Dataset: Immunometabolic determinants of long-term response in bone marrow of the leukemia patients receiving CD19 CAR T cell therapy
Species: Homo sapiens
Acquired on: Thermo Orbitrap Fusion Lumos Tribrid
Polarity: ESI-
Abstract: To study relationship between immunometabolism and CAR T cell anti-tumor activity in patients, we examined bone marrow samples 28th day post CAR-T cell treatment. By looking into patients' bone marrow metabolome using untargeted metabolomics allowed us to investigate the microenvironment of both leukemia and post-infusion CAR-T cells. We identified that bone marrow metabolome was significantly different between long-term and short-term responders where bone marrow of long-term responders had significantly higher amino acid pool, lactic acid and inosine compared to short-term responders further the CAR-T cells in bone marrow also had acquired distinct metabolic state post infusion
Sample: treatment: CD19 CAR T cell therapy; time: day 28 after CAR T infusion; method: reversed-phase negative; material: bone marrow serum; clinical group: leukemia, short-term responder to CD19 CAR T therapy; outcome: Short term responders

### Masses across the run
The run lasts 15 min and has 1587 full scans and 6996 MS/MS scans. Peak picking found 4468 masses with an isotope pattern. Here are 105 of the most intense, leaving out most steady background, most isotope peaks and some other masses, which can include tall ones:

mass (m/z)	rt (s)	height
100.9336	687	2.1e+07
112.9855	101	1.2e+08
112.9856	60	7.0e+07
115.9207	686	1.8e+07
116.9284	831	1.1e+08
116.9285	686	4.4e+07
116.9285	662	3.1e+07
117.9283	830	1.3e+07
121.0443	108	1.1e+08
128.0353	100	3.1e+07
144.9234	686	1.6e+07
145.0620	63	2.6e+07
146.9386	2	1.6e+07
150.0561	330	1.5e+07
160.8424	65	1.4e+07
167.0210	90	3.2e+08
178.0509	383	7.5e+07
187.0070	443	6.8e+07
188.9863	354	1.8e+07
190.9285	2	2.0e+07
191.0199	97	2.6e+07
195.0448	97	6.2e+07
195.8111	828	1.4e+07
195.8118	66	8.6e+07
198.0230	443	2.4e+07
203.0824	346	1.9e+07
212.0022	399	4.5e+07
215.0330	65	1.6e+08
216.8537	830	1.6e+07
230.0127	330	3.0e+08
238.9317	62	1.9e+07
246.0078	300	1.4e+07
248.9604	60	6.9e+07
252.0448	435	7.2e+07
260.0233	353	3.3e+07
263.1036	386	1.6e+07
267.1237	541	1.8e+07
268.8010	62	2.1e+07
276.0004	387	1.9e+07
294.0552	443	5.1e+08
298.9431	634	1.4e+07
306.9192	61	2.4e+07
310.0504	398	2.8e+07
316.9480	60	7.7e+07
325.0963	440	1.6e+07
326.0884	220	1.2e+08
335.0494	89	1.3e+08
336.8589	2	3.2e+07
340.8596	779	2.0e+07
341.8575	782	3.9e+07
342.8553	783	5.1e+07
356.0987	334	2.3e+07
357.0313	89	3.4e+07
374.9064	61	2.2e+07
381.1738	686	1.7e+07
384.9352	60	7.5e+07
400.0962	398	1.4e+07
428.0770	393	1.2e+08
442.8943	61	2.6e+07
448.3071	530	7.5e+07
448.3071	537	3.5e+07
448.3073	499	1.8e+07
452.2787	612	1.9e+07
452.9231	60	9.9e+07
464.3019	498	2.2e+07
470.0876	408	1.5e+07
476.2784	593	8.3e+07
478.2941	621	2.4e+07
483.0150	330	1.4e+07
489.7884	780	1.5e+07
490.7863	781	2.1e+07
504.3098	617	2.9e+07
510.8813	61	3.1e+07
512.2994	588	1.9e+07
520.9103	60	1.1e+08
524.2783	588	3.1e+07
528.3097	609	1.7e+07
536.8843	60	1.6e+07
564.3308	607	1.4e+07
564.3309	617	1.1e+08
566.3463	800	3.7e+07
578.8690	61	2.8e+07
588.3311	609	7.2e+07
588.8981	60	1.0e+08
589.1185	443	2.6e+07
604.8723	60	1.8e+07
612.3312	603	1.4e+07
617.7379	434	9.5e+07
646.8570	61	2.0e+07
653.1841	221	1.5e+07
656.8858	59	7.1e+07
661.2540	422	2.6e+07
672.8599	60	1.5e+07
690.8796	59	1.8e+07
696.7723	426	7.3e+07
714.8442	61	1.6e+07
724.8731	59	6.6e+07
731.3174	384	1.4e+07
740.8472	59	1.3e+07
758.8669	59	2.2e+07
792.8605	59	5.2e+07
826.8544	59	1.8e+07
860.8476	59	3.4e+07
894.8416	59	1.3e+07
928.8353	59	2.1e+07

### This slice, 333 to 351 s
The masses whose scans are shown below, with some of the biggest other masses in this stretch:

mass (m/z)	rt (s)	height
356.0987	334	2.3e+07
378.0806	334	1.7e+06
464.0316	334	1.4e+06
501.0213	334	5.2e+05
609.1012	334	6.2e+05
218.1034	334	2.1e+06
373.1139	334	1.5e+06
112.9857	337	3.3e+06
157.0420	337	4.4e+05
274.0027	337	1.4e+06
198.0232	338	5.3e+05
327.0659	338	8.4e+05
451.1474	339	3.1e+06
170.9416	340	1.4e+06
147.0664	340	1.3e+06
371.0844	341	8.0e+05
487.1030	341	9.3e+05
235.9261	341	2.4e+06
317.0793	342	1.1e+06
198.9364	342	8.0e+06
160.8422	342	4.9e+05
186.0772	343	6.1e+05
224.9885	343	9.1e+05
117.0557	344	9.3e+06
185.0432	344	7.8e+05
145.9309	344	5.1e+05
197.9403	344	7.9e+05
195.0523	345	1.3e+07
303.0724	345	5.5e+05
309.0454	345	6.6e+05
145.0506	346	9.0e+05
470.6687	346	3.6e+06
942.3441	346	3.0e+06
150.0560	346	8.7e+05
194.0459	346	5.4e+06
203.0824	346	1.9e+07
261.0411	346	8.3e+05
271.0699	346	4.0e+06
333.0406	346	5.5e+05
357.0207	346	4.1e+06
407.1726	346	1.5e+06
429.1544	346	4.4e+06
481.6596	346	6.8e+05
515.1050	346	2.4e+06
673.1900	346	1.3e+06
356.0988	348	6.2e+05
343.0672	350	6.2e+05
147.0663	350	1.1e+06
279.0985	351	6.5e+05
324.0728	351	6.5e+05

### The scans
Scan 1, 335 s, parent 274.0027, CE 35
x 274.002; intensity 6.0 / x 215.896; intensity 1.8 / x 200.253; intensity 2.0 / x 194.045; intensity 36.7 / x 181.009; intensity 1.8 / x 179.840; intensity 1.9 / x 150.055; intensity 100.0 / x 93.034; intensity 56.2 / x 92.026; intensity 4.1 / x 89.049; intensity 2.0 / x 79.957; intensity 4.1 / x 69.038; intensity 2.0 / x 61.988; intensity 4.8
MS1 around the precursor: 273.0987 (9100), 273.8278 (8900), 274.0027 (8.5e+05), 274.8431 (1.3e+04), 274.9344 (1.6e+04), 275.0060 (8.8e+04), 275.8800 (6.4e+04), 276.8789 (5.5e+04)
Ion formula C9H8NO7S-; adduct and structure open. Class: Carboxylic acids and derivatives.
Fragment ions:
- 274.002 = C9H8NO7S- (precursor)
- 194.045 = C9H8NO4- loss of SO3
- 150.055 = C8H8NO2-
- 93.034 = C6H5O-

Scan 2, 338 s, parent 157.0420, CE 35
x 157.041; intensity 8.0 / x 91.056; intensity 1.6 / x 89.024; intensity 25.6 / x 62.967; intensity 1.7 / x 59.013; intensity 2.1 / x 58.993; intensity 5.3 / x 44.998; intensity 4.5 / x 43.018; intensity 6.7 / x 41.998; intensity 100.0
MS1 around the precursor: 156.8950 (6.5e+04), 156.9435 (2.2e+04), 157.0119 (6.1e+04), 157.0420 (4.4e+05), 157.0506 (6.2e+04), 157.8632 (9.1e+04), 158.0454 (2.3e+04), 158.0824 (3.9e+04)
Unknown.

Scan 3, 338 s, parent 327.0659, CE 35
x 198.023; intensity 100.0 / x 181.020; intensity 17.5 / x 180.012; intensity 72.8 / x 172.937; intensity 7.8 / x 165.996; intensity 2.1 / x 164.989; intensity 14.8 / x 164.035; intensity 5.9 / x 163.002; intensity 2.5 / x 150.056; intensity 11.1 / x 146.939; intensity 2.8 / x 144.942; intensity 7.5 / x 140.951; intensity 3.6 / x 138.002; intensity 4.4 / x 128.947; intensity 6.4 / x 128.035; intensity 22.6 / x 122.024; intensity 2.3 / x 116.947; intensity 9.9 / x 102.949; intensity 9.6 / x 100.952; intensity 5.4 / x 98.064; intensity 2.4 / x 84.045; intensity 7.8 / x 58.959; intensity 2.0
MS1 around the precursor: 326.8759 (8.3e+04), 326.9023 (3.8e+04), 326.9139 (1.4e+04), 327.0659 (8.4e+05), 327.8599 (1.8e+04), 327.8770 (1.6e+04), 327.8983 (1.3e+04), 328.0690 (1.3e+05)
Formula candidates: C13H13ClFN4O3-, score 0.12. Losses from the precursor: C5H7NO3 to 198.023.

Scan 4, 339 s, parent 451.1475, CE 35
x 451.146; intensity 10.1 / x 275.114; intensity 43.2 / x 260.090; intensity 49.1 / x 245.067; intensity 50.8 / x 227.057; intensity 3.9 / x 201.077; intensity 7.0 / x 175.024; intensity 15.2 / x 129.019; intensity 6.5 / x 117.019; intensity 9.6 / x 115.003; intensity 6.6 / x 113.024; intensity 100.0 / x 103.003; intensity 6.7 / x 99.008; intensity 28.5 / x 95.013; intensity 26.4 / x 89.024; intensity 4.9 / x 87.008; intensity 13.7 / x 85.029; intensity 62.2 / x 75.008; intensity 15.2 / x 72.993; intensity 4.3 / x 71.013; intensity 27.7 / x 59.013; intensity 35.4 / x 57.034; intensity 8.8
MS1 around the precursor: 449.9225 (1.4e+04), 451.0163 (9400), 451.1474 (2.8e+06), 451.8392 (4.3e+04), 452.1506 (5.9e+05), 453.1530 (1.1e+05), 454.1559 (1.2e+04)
C19H23N4O9-; most likely C19H24N4O9 as [M-H]-. No structure assigned. Class: Organooxygen compounds.
Fragment ions:
- 451.146 = C19H23N4O9- (precursor)
- 275.114 = C13H15N4O3-
- 260.090 = C12H12N4O3-•
- 245.067 = C11H9N4O3-
- 201.077 = C10H9N4O-
- 175.024 = C6H7O6-
- 129.019 = C5H5O4-
- 117.019 = C4H5O4-
- 115.003 = C4H3O4-
- 113.024 = C5H5O3-
- 103.003 = C3H3O4-
- 99.008 = C4H3O3-
- 95.013 = C5H3O2-
- 89.024 = C3H5O3-
- 87.008 = C3H3O3-
- 85.029 = C4H5O2-
- 75.008 = C2H3O3-
- 72.993 = C2HO3-
- 71.013 = C3H3O2-
- 59.013 = C2H3O2-
- 57.034 = C3H5O-
Candidates for C19H24N4O9 [M-H]-, with the chance of each:
- 9% COc1cc(Cc2cnc(N)nc2N)cc(OC)c1OC1OC(C(=O)O)C(O)C(O)C1O (in silico)
- 3% COc1cc(Cc2cnc(N)nc2N)cc(OC2OC(C(=O)O)C(O)C(O)C2O)c1OC (in silico)
- 88% other

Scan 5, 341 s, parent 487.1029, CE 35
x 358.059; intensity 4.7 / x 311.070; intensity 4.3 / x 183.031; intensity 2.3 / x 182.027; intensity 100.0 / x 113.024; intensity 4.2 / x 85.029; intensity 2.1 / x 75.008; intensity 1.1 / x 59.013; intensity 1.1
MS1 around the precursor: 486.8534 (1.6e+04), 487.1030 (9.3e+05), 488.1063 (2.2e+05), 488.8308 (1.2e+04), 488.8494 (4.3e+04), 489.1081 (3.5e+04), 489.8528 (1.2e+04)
C19H23N2O11S-; most likely C19H24N2O11S as [M-H]-. No structure assigned.
Fragment ions:
- 358.059 = C14H16NO8S-
- 311.070 = C13H15N2O5S-
- 182.027 = C8H8NO2S-
- 113.024 = C5H5O3-

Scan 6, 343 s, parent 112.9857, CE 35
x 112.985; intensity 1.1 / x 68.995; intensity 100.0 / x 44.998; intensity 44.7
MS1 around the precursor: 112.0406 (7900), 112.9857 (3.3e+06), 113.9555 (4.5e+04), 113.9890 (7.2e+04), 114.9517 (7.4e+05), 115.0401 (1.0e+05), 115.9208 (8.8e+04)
[M-H]- of C2HF3O2, probably Trifluoroacetic acid, O=C(O)C(F)(F)F. Class: Carboxylic acids and derivatives.
Fragment ions:
- 112.985 = C2F3O2- (precursor)
- 68.995 = CF3- loss of CO2
Candidates for C2HF3O2 [M-H]-, with the chance of each:
- 81% Trifluoroacetic acid, O=C(O)C(F)(F)F
- 19% other

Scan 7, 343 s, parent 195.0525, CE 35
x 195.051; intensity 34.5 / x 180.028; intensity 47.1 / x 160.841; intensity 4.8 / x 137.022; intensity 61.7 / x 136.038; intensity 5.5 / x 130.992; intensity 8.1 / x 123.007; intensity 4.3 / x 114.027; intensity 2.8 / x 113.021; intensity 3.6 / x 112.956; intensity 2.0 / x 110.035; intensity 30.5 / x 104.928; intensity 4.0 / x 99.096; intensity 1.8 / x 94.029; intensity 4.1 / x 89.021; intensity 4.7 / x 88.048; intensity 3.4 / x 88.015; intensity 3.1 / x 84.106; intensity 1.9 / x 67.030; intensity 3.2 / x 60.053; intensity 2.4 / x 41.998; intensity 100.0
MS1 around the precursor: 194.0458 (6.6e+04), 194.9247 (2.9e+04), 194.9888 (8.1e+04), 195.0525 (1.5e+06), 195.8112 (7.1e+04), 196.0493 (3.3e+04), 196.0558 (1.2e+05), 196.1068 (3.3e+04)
Ion formula C7H7N4O3-; adduct and structure open. Class: Imidazopyrimidines.
Fragment ions:
- 195.051 = C7H7N4O3- (precursor)
- 180.028 = C6H4N4O3-•
- 137.022 = C5H3N3O2-•
- 110.035 = C4H4N3O- loss of C3H3NO2
- 94.029 = C5H4NO-
- 41.998 = CNO-

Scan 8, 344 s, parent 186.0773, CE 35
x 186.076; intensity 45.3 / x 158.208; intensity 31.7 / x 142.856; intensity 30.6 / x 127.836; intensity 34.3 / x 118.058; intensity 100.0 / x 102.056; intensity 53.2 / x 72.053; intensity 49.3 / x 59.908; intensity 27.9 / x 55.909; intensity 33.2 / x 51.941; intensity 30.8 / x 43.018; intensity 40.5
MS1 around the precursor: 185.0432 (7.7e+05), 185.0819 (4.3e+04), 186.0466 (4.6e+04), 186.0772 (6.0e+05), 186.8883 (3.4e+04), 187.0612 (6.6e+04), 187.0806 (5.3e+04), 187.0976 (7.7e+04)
Ion formula C8H12NO4-; adduct and structure open. A better scan would help confirm this. Much of the strong signal is not assigned to this ion.

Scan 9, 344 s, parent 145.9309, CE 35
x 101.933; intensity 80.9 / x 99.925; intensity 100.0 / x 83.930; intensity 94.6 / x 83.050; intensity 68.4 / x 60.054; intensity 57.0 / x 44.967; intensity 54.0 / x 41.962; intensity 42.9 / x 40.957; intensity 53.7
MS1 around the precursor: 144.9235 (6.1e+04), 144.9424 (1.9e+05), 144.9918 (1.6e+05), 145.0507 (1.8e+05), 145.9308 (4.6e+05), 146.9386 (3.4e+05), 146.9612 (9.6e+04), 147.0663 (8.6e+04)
Reads as inorganic or metal-containing ion.

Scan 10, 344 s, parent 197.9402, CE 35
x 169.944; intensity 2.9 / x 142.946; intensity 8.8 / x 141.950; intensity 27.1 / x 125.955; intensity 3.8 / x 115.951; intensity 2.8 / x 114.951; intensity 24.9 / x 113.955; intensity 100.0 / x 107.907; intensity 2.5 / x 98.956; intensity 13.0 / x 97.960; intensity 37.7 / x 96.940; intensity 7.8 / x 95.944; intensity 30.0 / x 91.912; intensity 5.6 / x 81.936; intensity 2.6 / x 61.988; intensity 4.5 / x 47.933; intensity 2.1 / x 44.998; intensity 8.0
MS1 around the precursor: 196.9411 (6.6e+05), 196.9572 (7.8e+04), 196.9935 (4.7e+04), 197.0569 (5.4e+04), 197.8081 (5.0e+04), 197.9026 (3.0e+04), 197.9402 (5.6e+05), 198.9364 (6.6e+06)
Reads as inorganic or metal-containing ion.

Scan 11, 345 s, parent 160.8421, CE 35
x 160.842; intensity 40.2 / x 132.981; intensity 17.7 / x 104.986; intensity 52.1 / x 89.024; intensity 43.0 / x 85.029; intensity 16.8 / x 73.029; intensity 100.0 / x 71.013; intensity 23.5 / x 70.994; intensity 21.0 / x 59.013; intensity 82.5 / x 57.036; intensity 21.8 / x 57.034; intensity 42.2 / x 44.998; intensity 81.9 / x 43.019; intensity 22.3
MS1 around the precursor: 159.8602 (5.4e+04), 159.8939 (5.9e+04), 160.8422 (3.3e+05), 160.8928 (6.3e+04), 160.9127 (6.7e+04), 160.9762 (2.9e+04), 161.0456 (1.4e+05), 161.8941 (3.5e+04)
No confident match or formula.

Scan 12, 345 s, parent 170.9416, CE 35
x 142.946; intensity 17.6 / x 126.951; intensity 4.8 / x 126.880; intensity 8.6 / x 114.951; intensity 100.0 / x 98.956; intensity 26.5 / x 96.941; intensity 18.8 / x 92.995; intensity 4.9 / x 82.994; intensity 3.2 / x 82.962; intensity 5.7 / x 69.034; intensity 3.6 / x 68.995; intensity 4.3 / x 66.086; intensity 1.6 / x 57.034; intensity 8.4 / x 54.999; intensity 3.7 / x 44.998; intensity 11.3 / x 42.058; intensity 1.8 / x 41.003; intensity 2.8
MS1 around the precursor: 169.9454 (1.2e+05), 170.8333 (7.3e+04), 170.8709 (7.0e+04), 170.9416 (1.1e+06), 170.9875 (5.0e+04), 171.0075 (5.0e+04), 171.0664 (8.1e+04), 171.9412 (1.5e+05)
Reads as inorganic or metal-containing ion.

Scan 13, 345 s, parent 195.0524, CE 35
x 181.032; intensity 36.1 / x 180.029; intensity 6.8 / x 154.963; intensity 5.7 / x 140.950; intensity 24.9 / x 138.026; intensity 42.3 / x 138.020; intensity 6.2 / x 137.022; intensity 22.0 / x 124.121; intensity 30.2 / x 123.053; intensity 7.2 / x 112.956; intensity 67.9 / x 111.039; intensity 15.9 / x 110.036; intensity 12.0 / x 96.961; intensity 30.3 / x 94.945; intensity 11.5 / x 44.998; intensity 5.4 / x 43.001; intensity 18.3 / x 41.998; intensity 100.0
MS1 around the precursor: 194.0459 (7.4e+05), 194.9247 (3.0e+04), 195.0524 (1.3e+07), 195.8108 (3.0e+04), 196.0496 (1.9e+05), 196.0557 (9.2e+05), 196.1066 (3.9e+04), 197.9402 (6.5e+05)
C7H7N4O3-; most likely C7H8N4O3 as [M-H]-. No structure assigned. Much of the strong signal is not assigned to this ion.

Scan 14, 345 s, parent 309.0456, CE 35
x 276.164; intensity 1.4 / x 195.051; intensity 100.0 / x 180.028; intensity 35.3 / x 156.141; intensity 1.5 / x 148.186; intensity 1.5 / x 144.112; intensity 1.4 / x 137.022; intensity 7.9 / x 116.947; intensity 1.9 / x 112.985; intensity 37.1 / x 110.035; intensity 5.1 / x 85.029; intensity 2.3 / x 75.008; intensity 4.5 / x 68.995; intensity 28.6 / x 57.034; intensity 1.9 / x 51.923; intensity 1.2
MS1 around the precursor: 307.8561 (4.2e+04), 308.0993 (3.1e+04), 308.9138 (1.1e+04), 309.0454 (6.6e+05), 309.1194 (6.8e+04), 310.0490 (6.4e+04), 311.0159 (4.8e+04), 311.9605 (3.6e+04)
Elutes with scan 13, and together they fit one molecule, C7H8N4O3, as [M-H]- there and [M+CF3COO]- here. The ion is then C9H8F3N4O5-.
Fragment ions:
- 195.051 = C7H7N4O3-
- 180.028 = C6H4N4O3-•
- 112.985 = C2F3O2-
- 110.035 = C4H4N3O-
- 75.008 = C2H3O3-
- 68.995 = CF3-

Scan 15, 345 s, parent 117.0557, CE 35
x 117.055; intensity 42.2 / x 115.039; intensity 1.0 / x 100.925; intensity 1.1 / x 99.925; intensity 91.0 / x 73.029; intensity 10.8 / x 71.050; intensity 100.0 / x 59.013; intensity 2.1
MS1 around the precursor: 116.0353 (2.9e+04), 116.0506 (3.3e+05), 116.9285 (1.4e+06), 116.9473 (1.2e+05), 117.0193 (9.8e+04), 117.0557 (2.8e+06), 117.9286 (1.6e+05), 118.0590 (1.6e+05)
Ion formula C5H9O3-; adduct and structure open.
Fragment ions:
- 117.055 = C5H9O3- (precursor)
- 73.029 = C3H5O2- loss of C2H4O
- 71.050 = C4H7O- loss of CH2O2

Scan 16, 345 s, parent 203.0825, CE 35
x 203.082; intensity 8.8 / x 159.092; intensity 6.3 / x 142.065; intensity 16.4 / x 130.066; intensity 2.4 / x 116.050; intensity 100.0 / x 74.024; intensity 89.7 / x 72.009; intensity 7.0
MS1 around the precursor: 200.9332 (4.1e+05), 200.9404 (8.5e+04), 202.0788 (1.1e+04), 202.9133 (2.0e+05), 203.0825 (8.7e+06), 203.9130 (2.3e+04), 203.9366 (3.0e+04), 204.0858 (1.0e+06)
Tryptophan, C11H12N2O2, [M-H]-, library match (level 2). SMILES NC(Cc1c[nH]c2ccccc12)C(=O)O. (Organoheterocyclic compounds / Indoles and derivatives).
Fragment ions:
- 203.082 = C11H11N2O2- (precursor)
- 159.092 = C10H11N2- loss of CO2
- 142.065 = C10H8N- loss of CH3NO2
- 116.050 = C8H6N- (*c1c[nH]c2ccccc12)
- 74.024 = C2H4NO2- glycinate
- 72.009 = C2H2NO2-

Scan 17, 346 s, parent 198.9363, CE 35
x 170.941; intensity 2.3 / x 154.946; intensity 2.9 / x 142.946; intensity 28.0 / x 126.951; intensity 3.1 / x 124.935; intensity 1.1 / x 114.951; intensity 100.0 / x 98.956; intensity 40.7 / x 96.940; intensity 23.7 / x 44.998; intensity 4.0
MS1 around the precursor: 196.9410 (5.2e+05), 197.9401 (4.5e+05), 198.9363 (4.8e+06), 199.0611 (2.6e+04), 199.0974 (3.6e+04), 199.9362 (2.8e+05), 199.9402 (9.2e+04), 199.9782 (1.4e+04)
Reads as inorganic or metal-containing ion.

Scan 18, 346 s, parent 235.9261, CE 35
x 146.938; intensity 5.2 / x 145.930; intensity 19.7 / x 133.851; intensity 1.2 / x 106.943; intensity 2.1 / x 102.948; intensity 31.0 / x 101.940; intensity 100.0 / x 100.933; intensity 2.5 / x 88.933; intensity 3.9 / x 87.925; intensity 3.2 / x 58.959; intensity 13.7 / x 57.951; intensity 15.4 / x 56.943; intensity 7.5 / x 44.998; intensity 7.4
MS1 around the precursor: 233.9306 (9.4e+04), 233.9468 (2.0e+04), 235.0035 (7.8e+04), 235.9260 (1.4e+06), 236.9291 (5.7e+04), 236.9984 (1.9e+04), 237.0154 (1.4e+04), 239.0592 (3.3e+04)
Reads as inorganic or metal-containing ion.

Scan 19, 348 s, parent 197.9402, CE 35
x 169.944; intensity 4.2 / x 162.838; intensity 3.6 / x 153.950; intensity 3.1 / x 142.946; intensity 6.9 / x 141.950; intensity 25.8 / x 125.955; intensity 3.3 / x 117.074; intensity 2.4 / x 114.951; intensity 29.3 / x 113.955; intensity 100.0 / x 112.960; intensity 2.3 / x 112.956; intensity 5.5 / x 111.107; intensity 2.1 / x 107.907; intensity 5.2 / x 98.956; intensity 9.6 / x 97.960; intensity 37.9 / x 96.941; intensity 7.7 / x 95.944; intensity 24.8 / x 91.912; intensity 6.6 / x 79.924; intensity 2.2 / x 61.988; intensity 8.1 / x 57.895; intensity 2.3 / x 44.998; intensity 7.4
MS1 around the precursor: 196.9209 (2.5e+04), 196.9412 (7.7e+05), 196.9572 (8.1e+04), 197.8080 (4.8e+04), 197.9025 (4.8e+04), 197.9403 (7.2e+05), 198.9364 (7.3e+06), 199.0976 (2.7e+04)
Reads as inorganic or metal-containing ion.

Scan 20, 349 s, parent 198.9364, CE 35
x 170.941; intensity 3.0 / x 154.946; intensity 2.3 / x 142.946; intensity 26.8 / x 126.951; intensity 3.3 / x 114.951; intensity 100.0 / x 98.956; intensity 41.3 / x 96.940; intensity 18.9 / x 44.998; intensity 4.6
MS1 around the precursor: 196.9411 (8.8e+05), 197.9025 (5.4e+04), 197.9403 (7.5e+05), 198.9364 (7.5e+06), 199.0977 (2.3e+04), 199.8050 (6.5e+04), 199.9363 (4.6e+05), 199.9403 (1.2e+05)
Reads as inorganic or metal-containing ion.

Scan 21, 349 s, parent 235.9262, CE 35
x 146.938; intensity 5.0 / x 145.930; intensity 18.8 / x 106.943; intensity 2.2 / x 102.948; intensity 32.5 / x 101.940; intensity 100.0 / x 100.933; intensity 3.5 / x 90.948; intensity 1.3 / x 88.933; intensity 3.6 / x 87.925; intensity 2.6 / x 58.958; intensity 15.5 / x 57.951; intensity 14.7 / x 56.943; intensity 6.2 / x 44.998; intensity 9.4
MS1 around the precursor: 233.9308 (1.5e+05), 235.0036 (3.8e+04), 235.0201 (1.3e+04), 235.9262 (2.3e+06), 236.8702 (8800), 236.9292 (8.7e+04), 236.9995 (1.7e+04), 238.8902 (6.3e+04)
Reads as inorganic or metal-containing ion.

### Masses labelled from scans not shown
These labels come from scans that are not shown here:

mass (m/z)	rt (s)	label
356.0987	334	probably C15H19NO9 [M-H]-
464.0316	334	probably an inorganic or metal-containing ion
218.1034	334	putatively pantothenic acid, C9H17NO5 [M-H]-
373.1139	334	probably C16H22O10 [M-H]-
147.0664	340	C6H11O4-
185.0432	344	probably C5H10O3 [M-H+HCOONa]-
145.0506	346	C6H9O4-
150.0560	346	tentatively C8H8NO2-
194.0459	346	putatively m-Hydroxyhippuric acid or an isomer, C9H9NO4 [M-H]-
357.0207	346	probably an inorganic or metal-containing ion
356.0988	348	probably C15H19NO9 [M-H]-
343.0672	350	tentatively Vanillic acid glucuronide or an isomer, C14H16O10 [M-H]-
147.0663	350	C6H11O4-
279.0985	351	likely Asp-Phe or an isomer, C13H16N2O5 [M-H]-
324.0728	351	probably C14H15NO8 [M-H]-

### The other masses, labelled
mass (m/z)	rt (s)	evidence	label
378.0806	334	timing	probably [M+Na-2H]- of the molecule that gives 356.0987 (C15H19NO9)
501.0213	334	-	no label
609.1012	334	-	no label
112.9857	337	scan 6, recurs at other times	likely Trifluoroacetic acid, C2HF3O2 [M-H]-, usually a lab contaminant (perhaps background, or a peak's tail)
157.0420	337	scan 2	no label
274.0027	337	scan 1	C9H8NO7S-
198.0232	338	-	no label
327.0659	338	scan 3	no label
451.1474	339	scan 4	probably C19H24N4O9 [M-H]-
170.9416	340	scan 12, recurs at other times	probably an inorganic or metal-containing ion (perhaps background, or a peak's tail)
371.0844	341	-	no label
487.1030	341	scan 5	probably C19H24N2O11S [M-H]-
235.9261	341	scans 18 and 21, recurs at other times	probably an inorganic or metal-containing ion (perhaps background, or a peak's tail)
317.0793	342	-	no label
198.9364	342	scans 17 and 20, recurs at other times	probably an inorganic or metal-containing ion (perhaps background, or a peak's tail)
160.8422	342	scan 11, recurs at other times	no label (perhaps background, or a peak's tail)
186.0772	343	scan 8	probably C8H12NO4- (the spectrum may be mixed)
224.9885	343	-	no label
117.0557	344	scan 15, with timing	probably [M-H]- of the molecule that gives 185.0432 (C5H10O3)
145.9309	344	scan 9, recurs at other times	probably an inorganic or metal-containing ion (perhaps background, or a peak's tail)
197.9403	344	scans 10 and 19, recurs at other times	probably an inorganic or metal-containing ion (perhaps background, or a peak's tail)
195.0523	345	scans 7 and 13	probably C7H8N4O3 [M-H]- (the spectrum may be mixed)
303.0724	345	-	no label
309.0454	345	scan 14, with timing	probably [M+CF3COO]- of the molecule that gives 195.0523 (C7H8N4O3)
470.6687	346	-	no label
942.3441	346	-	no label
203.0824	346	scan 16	putatively Tryptophan, C11H12N2O2 [M-H]-
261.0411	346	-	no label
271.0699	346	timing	probably [M-H+HCOONa]- of the molecule that gives 203.0824 (putatively Tryptophan)
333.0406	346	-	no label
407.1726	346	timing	probably [2M-H]- of the molecule that gives 203.0824 (putatively Tryptophan)
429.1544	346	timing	probably [2M+Na-2H]- of the molecule that gives 203.0824 (putatively Tryptophan)
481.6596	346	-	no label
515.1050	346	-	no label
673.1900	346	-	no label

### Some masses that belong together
- At 334 s, 2 masses probably come from one molecule, C15H19NO9: 356.0987 [M-H]- and 378.0806 [M+Na-2H]-.
- At 344 s, 2 masses probably come from one molecule, C5H10O3: 185.0432 [M-H+HCOONa]- and 117.0557 [M-H]-.
- At 345 s, 2 masses probably come from one molecule, C7H8N4O3: 195.0523 [M-H]- and 309.0454 [M+CF3COO]-.
- At 346 s, 4 masses probably come from one molecule, putatively Tryptophan (C11H12N2O2): 203.0824 [M-H]-, 271.0699 [M-H+HCOONa]-, 407.1726 [2M-H]- and 429.1544 [2M+Na-2H]-.